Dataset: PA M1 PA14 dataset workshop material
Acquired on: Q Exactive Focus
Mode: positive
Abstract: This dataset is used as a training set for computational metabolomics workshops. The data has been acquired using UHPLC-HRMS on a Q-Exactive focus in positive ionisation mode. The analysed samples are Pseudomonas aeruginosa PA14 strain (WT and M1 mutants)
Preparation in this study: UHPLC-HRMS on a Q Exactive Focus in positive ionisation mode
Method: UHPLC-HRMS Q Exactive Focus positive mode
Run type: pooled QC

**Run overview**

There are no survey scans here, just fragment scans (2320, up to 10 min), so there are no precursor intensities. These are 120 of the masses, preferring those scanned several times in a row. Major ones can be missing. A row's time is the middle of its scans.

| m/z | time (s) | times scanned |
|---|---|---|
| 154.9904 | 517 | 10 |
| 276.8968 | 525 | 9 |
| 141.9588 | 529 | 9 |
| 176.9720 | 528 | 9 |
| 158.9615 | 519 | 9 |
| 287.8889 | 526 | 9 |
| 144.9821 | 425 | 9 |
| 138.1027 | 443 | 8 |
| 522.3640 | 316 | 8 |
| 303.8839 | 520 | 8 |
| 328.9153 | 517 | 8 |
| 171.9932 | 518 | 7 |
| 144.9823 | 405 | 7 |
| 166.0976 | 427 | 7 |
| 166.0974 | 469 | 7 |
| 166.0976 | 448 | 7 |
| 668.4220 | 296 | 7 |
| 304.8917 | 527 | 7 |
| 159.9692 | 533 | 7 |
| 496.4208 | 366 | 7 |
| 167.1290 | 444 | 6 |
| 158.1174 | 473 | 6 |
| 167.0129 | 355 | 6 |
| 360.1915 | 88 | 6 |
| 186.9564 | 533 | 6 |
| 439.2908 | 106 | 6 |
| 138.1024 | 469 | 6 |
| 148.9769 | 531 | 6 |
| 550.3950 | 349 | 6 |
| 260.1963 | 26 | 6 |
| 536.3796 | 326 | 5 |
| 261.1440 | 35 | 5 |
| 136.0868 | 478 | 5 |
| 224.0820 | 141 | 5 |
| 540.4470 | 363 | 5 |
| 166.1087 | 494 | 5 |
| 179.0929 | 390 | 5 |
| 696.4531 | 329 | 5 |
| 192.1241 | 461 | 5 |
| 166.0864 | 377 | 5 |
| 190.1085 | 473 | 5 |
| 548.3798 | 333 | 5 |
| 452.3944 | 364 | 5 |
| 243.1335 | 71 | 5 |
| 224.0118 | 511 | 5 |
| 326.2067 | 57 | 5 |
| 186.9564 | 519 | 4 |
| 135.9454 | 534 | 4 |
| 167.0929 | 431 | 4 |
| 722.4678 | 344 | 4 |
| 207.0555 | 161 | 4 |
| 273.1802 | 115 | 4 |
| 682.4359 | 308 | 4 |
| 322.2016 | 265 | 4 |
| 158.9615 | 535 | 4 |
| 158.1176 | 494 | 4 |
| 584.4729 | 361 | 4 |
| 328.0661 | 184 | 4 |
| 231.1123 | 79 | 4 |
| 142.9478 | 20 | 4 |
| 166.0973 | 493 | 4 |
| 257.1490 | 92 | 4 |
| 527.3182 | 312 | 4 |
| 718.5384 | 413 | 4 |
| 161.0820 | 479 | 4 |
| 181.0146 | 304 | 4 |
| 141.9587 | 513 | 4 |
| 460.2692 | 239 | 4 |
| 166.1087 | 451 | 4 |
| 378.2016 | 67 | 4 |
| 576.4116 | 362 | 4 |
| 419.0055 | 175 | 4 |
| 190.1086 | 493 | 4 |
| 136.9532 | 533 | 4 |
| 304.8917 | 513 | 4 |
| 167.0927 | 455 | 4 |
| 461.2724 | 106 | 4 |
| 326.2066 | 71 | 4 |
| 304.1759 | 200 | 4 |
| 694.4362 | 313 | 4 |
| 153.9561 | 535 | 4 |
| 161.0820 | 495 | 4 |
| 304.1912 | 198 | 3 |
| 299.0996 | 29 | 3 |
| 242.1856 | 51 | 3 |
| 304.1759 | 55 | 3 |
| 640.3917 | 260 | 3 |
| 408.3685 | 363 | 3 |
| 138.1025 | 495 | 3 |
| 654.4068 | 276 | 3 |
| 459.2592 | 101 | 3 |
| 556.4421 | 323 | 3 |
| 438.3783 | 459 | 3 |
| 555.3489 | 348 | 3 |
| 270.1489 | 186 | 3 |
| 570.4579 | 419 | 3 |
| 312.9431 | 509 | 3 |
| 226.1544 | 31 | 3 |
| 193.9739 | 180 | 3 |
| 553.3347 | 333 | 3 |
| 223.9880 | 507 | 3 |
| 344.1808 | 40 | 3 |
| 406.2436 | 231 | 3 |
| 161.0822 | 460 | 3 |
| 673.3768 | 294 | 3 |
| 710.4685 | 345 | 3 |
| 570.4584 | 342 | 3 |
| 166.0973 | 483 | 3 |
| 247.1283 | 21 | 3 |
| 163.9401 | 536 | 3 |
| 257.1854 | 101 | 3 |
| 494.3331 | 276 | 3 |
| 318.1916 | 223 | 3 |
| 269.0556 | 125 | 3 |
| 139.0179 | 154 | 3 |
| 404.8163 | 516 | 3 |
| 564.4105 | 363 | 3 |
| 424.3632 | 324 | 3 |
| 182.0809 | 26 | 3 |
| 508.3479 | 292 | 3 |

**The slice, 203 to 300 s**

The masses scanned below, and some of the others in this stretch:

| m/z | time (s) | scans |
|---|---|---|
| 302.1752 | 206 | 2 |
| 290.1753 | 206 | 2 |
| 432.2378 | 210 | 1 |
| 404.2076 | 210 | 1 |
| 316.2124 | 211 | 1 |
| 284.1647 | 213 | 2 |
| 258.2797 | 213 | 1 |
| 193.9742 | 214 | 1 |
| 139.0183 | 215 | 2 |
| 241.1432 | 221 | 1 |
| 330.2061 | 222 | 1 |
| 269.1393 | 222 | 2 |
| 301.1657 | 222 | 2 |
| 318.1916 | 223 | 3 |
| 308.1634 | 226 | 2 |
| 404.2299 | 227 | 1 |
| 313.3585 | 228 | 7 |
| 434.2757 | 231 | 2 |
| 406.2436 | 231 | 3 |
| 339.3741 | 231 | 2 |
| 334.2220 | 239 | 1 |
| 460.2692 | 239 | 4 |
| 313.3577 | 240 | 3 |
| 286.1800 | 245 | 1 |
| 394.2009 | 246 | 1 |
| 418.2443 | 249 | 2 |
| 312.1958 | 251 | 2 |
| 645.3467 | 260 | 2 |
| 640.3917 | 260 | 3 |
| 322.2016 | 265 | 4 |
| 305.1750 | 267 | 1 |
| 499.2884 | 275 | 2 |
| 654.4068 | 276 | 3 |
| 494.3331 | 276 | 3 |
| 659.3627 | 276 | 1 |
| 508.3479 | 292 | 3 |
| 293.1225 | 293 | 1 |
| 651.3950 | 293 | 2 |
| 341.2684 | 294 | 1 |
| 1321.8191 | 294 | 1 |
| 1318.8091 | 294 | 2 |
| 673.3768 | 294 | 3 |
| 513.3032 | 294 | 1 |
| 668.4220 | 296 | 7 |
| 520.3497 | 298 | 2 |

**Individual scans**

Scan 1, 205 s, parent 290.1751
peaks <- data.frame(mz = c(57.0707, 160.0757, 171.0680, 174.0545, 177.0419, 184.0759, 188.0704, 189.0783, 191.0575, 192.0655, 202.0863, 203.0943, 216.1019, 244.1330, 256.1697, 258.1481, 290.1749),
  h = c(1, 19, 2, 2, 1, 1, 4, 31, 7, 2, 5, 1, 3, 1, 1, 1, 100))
Ion formula C17H24NO3+; adduct and structure open. Likely class: Quinolines and derivatives.
Assigned peaks:
290.1749 precursor
216.1019 C13H14NO2+ (loss of C4H10O)
202.0863 C12H12NO2+ (loss of C5H12O)
192.0655 C10H10NO3+ (loss of C7H14)
191.0575 C10H9NO3+•
189.0783 C11H11NO2+•
188.0704 C11H10NO2+
174.0545 C10H8NO2+
160.0757 C10H10NO+

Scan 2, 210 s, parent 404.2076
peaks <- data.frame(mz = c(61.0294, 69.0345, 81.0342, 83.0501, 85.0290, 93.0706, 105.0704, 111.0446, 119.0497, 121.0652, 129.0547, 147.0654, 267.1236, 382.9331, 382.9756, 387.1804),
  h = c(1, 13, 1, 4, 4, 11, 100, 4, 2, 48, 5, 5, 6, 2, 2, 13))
C22H30NO6+; most likely C22H26O6 as [M+NH4]+. No structure assigned.
Chance of each structure for C22H26O6 [M+NH4]+:
Cc1ccc(C2OC3COC(c4ccc(C)cc4)OC3C(C(O)CO)O2)cc1 47%
Cc1ccc(C2OCC(C(O)C(O)C3COC(c4ccc(C)cc4)O3)O2)cc1 9%
Cc1ccccc1C1OC2COC(c3ccccc3C)OC2C(C(O)CO)O1 4%
Cc1ccc(C2OCC(C3OC(c4ccc(C)cc4)OC3C(O)CO)O2)cc1 3%
something else 37%
Assigned peaks:
387.1804 C22H27O6+ (loss of NH3)
267.1236 C14H19O5+
147.0654 C6H11O4+
129.0547 C6H9O3+
121.0652 C8H9O+
111.0446 C6H7O2+
105.0704 C8H9+
93.0706 C7H9+
85.0290 C4H5O2+
83.0501 C5H7O+
69.0345 C4H5O+

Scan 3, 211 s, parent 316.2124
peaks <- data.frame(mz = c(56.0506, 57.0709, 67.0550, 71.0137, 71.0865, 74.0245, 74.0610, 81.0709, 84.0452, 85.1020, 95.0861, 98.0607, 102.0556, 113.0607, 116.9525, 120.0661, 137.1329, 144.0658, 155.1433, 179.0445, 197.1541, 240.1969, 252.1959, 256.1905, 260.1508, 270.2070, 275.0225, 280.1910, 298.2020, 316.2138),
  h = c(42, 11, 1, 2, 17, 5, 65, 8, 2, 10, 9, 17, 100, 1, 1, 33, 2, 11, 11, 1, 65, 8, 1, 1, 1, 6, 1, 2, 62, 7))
[M+H]+ of C16H29NO5; probably 4-hydroxy-2-(3-oxododecanoylamino)butanoic acid, CCCCCCCCCC(=O)CC(=O)NC(CCO)C(=O)O or a near isomer. Likely class: Carboxylic acids and derivatives.
Chance of each structure for C16H29NO5 [M+H]+:
4-hydroxy-2-(3-oxododecanoylamino)butanoic acid, CCCCCCCCCC(=O)CC(=O)NC(CCO)C(=O)O 45%
something else 55%
Assigned peaks:
316.2138 precursor
298.2020 C16H28NO4+ (loss of H2O)
270.2070 C15H28NO3+ (loss of CH2O2)
197.1541 C12H21O2+
155.1433 C10H19O+
144.0658 C6H10NO3+
120.0661 C4H10NO3+
102.0556 C4H8NO2+
98.0607 C5H8NO+
95.0861 C7H11+
85.1020 C6H13+
74.0610 C3H8NO+
74.0245 C2H4NO2+
71.0865 C5H11+

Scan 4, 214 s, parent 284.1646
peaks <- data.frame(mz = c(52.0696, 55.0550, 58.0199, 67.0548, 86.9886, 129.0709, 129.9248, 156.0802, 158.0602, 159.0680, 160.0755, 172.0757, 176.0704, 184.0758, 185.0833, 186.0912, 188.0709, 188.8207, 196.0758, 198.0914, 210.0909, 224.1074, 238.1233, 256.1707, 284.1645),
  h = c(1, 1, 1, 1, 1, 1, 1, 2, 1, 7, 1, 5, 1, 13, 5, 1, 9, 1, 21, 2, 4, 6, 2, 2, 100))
Tentative formulas, best first: C18H22NO2+, score 0.78. Top candidate: [M+H]+ of C18H21NO2. If C18H22NO2+: fragments: 238.1233 C16H16NO+, 224.1074 C15H14NO+, 210.0909 C14H12NO+, 198.0914 C13H12NO+, 196.0758 C13H10NO+, 188.0709 C11H10NO2+, 186.0912 C12H12NO+, 184.0758 C12H10NO+, 176.0704 C10H10NO2+, 172.0757 C11H10NO+, 160.0755 C10H10NO+, 158.0602 C10H8NO+, 156.0802 C11H10N+, 67.0548 C5H7+, 55.0550 C4H7+. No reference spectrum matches. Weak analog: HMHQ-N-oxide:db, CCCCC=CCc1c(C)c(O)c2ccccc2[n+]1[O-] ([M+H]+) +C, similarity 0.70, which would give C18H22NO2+.

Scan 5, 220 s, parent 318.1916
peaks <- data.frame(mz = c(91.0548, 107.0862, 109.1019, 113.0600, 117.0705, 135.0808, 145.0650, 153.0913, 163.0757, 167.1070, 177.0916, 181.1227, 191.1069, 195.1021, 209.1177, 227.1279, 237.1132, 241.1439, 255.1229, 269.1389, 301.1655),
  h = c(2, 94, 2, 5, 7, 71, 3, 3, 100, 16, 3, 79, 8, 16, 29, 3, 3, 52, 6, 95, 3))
C15H28NO6+; most likely C15H24O6 as [M+NH4]+. No structure assigned.
Assigned peaks:
269.1389 C14H21O5+
255.1229 C13H19O5+
241.1439 C13H21O4+ (loss of C2H7NO2)
209.1177 C12H17O3+
191.1069 C12H15O2+
181.1227 C11H17O2+
167.1070 C10H15O2+
163.0757 C10H11O2+
135.0808 C9H11O+
117.0705 C9H9+
113.0600 C6H9O2+
107.0862 C8H11+

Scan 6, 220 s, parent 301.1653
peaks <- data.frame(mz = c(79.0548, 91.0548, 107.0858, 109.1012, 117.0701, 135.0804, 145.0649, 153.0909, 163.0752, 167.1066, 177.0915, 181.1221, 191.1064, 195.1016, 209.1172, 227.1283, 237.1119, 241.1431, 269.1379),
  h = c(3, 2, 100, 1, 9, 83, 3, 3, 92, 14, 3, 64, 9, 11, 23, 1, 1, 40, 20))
Comes out with scan 5, and the two masses fit one molecule, C15H24O6, as [M+NH4]+ there and [M+H]+ here. The ion is then C15H25O6+.
Assigned peaks:
269.1379 C14H21O5+ (loss of CH4O)
241.1431 C13H21O4+ (loss of C2H4O2)
209.1172 C12H17O3+ (loss of C3H8O3)
195.1016 C11H15O3+
191.1064 C12H15O2+
181.1221 C11H17O2+
167.1066 C10H15O2+
163.0752 C10H11O2+
135.0804 C9H11O+
117.0701 C9H9+
107.0858 C8H11+

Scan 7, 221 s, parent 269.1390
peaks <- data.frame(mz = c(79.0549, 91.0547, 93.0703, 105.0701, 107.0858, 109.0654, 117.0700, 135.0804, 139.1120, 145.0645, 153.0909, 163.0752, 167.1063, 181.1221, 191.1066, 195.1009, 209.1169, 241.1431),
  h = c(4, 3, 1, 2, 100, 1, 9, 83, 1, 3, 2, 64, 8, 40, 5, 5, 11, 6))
Ion formula C14H21O5+; adduct and structure open.
Assigned peaks:
241.1431 C13H21O4+ (loss of CO)
209.1169 C12H17O3+ (loss of C2H4O2)
195.1009 C11H15O3+ (loss of C3H6O2)
191.1066 C12H15O2+ (loss of C2H6O3)
181.1221 C11H17O2+ (loss of C3H4O3)
167.1063 C10H15O2+
163.0752 C10H11O2+
135.0804 C9H11O+
117.0700 C9H9+
107.0858 C8H11+
79.0549 C6H7+

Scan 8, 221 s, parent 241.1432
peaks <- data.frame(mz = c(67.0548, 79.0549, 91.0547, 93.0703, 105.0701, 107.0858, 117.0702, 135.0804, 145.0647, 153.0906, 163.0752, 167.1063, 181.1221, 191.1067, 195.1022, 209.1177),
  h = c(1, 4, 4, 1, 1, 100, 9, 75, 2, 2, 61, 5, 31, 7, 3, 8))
Ion formula C13H21O4+; adduct and structure open.
Assigned peaks:
209.1177 C12H17O3+ (loss of CH4O)
191.1067 C12H15O2+
181.1221 C11H17O2+ (loss of C2H4O2)
167.1063 C10H15O2+ (loss of C3H6O2)
163.0752 C10H11O2+
135.0804 C9H11O+
117.0702 C9H9+
107.0858 C8H11+
79.0549 C6H7+

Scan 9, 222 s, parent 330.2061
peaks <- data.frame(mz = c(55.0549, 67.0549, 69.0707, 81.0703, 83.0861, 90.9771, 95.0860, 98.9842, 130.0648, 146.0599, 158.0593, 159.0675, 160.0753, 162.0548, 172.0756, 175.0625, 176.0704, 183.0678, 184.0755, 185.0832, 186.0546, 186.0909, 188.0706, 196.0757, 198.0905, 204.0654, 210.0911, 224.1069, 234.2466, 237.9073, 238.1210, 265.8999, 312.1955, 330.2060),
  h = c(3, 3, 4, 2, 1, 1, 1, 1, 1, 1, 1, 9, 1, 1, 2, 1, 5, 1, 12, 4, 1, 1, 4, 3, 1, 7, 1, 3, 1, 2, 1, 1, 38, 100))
Ion C20H28NO3+; neutral C20H27NO3, RDBE 8; structure open.
Assigned peaks:
330.2060 precursor
312.1955 C20H26NO2+ (loss of H2O)
204.0654 C11H10NO3+
188.0706 C11H10NO2+
185.0832 C12H11NO+•
184.0755 C12H10NO+
176.0704 C10H10NO2+
172.0756 C11H10NO+
159.0675 C10H9NO+•
81.0703 C6H9+
69.0707 C5H9+
67.0549 C5H7+
55.0549 C4H7+

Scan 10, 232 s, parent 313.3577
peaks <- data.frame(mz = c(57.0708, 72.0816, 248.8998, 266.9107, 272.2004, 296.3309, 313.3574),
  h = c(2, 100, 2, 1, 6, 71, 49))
C20H45N2+; most likely C20H44N2 as [M+H]+. No structure assigned. Likely class: Organonitrogen compounds.
Assigned peaks:
313.3574 precursor
296.3309 C20H42N+ (loss of NH3)
72.0816 C4H10N+

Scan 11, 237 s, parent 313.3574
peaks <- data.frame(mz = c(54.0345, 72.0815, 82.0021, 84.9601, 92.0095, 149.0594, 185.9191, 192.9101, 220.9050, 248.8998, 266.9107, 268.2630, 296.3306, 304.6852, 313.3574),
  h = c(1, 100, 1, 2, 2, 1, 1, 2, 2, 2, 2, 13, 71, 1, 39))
C20H45N2+; most likely C20H44N2 as [M+H]+. No structure assigned. Likely class: Organonitrogen compounds.
Assigned peaks:
313.3574 precursor
296.3306 C20H42N+ (loss of NH3)
72.0815 C4H10N+

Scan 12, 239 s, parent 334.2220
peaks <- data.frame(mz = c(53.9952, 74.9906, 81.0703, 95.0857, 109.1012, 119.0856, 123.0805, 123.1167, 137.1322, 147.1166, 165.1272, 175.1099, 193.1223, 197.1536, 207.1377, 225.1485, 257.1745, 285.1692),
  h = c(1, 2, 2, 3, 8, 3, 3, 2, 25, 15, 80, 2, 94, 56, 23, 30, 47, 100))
C16H32NO6+; most likely C16H28O6 as [M+NH4]+. No structure assigned. Likely class: Fatty Acyls.
Chance of each structure for C16H28O6 [M+NH4]+:
trimethyl 1,3,5-trimethylheptane-1,3,5-tricarboxylate, CCC(C)(CC(C)(CC(C)C(=O)OC)C(=O)OC)C(=O)OC 18%
trimethyl decane-1,2,3-tricarboxylate, CCCCCCCC(C(=O)OC)C(CC(=O)OC)C(=O)OC 4%
something else 78%
Assigned peaks:
285.1692 C15H25O5+
257.1745 C14H25O4+ (loss of C2H7NO2)
225.1485 C13H21O3+
207.1377 C13H19O2+
197.1536 C12H21O2+
165.1272 C11H17O+
147.1166 C11H15+
137.1322 C10H17+
109.1012 C8H13+

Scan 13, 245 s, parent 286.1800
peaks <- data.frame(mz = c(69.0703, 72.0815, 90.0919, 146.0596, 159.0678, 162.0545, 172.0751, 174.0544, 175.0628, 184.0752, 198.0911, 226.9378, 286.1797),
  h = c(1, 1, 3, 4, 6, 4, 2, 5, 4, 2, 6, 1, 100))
C18H24NO2+; most likely C18H23NO2 as [M+H]+. No structure assigned. Likely class: Quinolines and derivatives.
Chance of each structure for C18H23NO2 [M+H]+:
1-hydroxy-2-(non-1-en-1-yl)quinolin-4-one, CCCCCCCC=Cc1cc(=O)c2ccccc2n1O 48%
CCCCCC=CCc1c(C)c(O)c2ccccc2[n+]1[O-] 28%
something else 24%
Assigned peaks:
286.1797 precursor
198.0911 C13H12NO+ (loss of C5H12O)
184.0752 C12H10NO+
175.0628 C10H9NO2+•
174.0544 C10H8NO2+
172.0751 C11H10NO+
162.0545 C9H8NO2+
159.0678 C10H9NO+•
146.0596 C9H8NO+
90.0919 C4H12NO+
72.0815 C4H10N+
69.0703 C5H9+

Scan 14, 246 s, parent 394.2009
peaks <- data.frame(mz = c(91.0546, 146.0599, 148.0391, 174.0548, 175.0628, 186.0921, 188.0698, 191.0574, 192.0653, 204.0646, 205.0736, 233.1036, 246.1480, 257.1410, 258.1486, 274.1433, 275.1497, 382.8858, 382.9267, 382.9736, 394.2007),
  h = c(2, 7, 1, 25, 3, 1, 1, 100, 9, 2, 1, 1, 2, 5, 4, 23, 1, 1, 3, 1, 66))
The ion is best explained as C24H28NO4+.
Assigned peaks:
394.2007 precursor
274.1433 C16H20NO3+
192.0653 C10H10NO3+
191.0574 C10H9NO3+•
174.0548 C10H8NO2+
146.0599 C9H8NO+

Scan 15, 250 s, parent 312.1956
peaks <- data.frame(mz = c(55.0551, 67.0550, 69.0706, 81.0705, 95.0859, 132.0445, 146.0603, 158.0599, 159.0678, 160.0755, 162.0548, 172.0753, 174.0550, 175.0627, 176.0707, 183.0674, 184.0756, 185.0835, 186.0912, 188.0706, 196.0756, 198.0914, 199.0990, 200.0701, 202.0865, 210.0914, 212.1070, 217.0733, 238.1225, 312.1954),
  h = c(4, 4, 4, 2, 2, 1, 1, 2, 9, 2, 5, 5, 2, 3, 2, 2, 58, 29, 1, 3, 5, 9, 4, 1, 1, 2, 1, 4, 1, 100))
Formula only (level 4): C20H25NO2, [M+H]+.
Assigned peaks:
312.1954 precursor
198.0914 C13H12NO+
196.0756 C13H10NO+
188.0706 C11H10NO2+
185.0835 C12H11NO+•
184.0756 C12H10NO+
172.0753 C11H10NO+
162.0548 C9H8NO2+
159.0678 C10H9NO+•
69.0706 C5H9+
67.0550 C5H7+
55.0551 C4H7+

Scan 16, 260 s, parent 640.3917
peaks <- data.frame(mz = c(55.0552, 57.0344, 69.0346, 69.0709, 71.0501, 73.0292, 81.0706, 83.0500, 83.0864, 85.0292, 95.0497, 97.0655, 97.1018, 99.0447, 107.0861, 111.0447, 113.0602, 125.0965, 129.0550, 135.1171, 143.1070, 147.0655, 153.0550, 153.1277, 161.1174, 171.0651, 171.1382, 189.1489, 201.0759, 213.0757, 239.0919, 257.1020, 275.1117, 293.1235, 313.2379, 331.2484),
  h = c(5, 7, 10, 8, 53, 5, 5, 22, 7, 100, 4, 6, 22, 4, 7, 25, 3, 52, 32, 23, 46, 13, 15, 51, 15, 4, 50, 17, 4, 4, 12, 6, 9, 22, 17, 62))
C30H58NO13+; most likely C30H54O13 as [M+NH4]+. No structure assigned.
Chance of each structure for C30H54O13 [M+NH4]+:
CCCCCCCC(CC(=O)OC(CCCCC)CC(=O)O)OC1OC(C)C(O)C(O)C1OC1OC(C)C(O)C(O)C1O 10%
CCCCCCCC(CC(=O)O)OC(=O)CC(CCCCC)OC1OC(C)C(O)C(O)C1OC1OC(C)C(O)C(O)C1O 6%
something else 84%
Assigned peaks:
331.2484 C18H35O5+
313.2379 C18H33O4+
293.1235 C12H21O8+
275.1117 C12H19O7+
257.1020 C12H17O6+
239.0919 C12H15O5+
189.1489 C10H21O3+
171.1382 C10H19O2+
171.0651 C8H11O4+
161.1174 C8H17O3+
153.1277 C10H17O+
153.0550 C8H9O3+
147.0655 C6H11O4+
143.1070 C8H15O2+
135.1171 C10H15+
129.0550 C6H9O3+
125.0965 C8H13O+
111.0447 C6H7O2+
107.0861 C8H11+
99.0447 C5H7O2+
97.1018 C7H13+
97.0655 C6H9O+
95.0497 C6H7O+
85.0292 C4H5O2+
83.0864 C6H11+
83.0500 C5H7O+
81.0706 C6H9+
73.0292 C3H5O2+
71.0501 C4H7O+
57.0344 C3H5O+
55.0552 C4H7+

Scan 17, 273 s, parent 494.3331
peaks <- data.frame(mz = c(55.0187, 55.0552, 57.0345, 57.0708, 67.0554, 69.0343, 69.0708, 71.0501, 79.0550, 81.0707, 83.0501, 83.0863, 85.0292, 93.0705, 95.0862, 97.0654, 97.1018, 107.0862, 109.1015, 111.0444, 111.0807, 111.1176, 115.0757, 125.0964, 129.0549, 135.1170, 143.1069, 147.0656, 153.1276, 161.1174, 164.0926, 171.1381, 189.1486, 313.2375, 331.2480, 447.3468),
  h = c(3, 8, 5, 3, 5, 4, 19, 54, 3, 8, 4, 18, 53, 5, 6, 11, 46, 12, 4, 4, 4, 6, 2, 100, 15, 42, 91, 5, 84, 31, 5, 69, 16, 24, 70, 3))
Tentatively CCCCCCCCCC(CC(=O)O)OC(=O)CC(CCC)OC1OC(C)C(O)C(O)C1O or a related isomer (C24H44O9, [M+NH4]+).
Assigned peaks:
331.2480 C18H35O5+
313.2375 C18H33O4+
189.1486 C10H21O3+
171.1381 C10H19O2+
164.0926 C6H14NO4+
161.1174 C8H17O3+
153.1276 C10H17O+
147.0656 C6H11O4+
143.1069 C8H15O2+
135.1170 C10H15+
129.0549 C6H9O3+
125.0964 C8H13O+
111.1176 C8H15+
107.0862 C8H11+
97.1018 C7H13+
97.0654 C6H9O+
95.0862 C7H11+
93.0705 C7H9+
85.0292 C4H5O2+
83.0863 C6H11+
83.0501 C5H7O+
81.0707 C6H9+
71.0501 C4H7O+
69.0708 C5H9+
57.0345 C3H5O+
55.0552 C4H7+

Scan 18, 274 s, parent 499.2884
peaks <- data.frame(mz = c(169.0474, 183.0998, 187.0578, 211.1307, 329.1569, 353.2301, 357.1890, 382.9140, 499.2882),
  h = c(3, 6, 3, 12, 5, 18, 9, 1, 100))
Appears at about the same time as scan 17, and together they fit one molecule, C24H44O9, as [M+NH4]+ there and [M+Na]+ here. Going by this scan only: Tentatively CCCCCCCC(CC(=O)O)OC(=O)CC(CCCCC)OC1OC(C)C(O)C(O)C1O or a related isomer (C24H44O9, [M+Na]+).
Chance of each structure for C24H44O9 [M+Na]+:
CCCCCCCC(CC(=O)O)OC(=O)CC(CCCCC)OC1OC(C)C(O)C(O)C1O 14%
CCCCCCCC(CC(=O)OC(CCCCC)CC(=O)O)OC1OC(C)C(O)C(O)C1O (in silico) 5%
something else 81%
Assigned peaks:
499.2882 precursor
357.1890 C16H30NaO7+
353.2301 C18H34NaO5+
329.1569 C14H26NaO7+
211.1307 C10H20NaO3+
187.0578 C6H12NaO5+
183.0998 C8H16NaO3+
169.0474 C6H10NaO4+

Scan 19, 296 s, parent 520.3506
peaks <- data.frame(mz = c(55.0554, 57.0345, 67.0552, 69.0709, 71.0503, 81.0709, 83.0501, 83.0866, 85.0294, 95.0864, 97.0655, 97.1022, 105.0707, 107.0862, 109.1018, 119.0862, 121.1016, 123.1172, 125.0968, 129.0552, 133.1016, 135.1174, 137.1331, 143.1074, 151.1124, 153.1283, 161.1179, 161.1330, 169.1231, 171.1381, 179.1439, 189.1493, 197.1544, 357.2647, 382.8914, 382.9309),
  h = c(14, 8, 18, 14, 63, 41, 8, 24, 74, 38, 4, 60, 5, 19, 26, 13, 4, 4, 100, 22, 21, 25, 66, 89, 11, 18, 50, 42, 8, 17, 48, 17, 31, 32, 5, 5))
Low-mass fragments fit 171.1381 C10H19O2+, 161.1330 C12H17+, 161.1179 C8H17O3+, 151.1124 C10H15O+, 137.1331 C10H17+, 135.1174 C10H15+, 133.1016 C10H13+, 129.0552 C6H9O3+, 109.1018 C8H13+, 107.0862 C8H11+. No confident formula. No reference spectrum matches.

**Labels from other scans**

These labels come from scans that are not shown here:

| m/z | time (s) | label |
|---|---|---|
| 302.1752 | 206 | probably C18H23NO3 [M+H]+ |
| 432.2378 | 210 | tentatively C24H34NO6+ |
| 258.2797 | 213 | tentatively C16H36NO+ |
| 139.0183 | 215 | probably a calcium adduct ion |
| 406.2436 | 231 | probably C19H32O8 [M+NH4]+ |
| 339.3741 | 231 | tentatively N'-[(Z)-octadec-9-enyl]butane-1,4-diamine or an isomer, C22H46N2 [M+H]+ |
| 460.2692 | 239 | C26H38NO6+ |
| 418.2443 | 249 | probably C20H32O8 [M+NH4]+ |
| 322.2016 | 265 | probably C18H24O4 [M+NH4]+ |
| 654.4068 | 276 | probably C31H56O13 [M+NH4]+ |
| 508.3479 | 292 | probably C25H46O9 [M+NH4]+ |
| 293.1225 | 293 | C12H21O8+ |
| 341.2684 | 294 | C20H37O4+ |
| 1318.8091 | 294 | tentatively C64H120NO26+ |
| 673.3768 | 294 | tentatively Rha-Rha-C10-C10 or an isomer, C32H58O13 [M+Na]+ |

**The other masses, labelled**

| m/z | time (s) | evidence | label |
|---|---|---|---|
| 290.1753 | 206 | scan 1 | C17H24NO3+ |
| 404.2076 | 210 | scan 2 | probably C22H26O6 [M+NH4]+ |
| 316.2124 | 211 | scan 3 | likely 4-hydroxy-2-(3-oxododecanoylamino)butanoic acid or an isomer, C16H29NO5 [M+H]+ |
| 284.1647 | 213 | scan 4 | unlabelled |
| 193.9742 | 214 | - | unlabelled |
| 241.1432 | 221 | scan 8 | C13H21O4+ |
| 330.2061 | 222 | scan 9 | C20H28NO3+ |
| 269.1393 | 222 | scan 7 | C14H21O5+ |
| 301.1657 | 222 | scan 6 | probably C15H24O6 [M+H]+ |
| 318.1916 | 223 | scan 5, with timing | probably [M+NH4]+ of the molecule that gives 301.1657 (C15H24O6) |
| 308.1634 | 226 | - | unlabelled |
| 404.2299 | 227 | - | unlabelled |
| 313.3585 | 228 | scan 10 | probably C20H44N2 [M+H]+ |
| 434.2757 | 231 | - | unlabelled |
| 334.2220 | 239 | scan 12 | probably C16H28O6 [M+NH4]+ |
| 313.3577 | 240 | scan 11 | probably C20H44N2 [M+H]+ |
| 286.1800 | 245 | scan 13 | probably C18H23NO2 [M+H]+ |
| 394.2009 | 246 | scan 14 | C24H28NO4+ |
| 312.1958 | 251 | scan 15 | probably C20H25NO2 [M+H]+ |
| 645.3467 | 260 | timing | probably [M+Na]+ of the molecule that gives 640.3917 (C30H54O13) |
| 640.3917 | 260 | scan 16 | probably C30H54O13 [M+NH4]+ |
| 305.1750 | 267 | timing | probably [M+H]+ of the molecule that gives 322.2016 (C18H24O4) |
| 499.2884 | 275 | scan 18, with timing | tentatively CCCCCCCC(CC(=O)O)OC(=O)CC(CCCCC)OC1OC(C)C(O)C(O)C1O or an isomer, C24H44O9 [M+Na]+, though it may just be [M+Na]+ of the molecule that gives 494.3331 (C24H44O9) |
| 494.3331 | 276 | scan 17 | tentatively CCCCCCCCCC(CC(=O)O)OC(=O)CC(CCC)OC1OC(C)C(O)C(O)C1O or an isomer, C24H44O9 [M+NH4]+ |
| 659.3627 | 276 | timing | probably [M+Na]+ of the molecule that gives 654.4068 (C31H56O13) |
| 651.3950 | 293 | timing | probably [M+H]+ of the molecule that gives 673.3768 (tentatively Rha-Rha-C10-C10 or an isomer) |
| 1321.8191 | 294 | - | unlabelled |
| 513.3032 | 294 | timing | probably [M+Na]+ of the molecule that gives 508.3479 (C25H46O9) |
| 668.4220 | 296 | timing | probably [M+NH4]+ of the molecule that gives 673.3768 (tentatively Rha-Rha-C10-C10 or an isomer) |
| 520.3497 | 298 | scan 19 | unlabelled |

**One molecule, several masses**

- At 222 s, 2 masses probably come from one molecule, C15H24O6: 301.1657 [M+H]+ and 318.1916 [M+NH4]+.
- At 260 s, 2 masses probably come from one molecule, C30H54O13: 640.3917 [M+NH4]+ and 645.3467 [M+Na]+.
- At 265 s, 2 masses probably come from one molecule, C18H24O4: 322.2016 [M+NH4]+ and 305.1750 [M+H]+.
- At 276 s, 2 masses probably come from one molecule, C31H56O13: 654.4068 [M+NH4]+ and 659.3627 [M+Na]+.
- At 292 s, 2 masses probably come from one molecule, C25H46O9: 508.3479 [M+NH4]+ and 513.3032 [M+Na]+.
- At 294 s, 3 masses probably come from one molecule, tentatively Rha-Rha-C10-C10 or an isomer (C32H58O13): 673.3768 [M+Na]+, 651.3950 [M+H]+ and 668.4220 [M+NH4]+.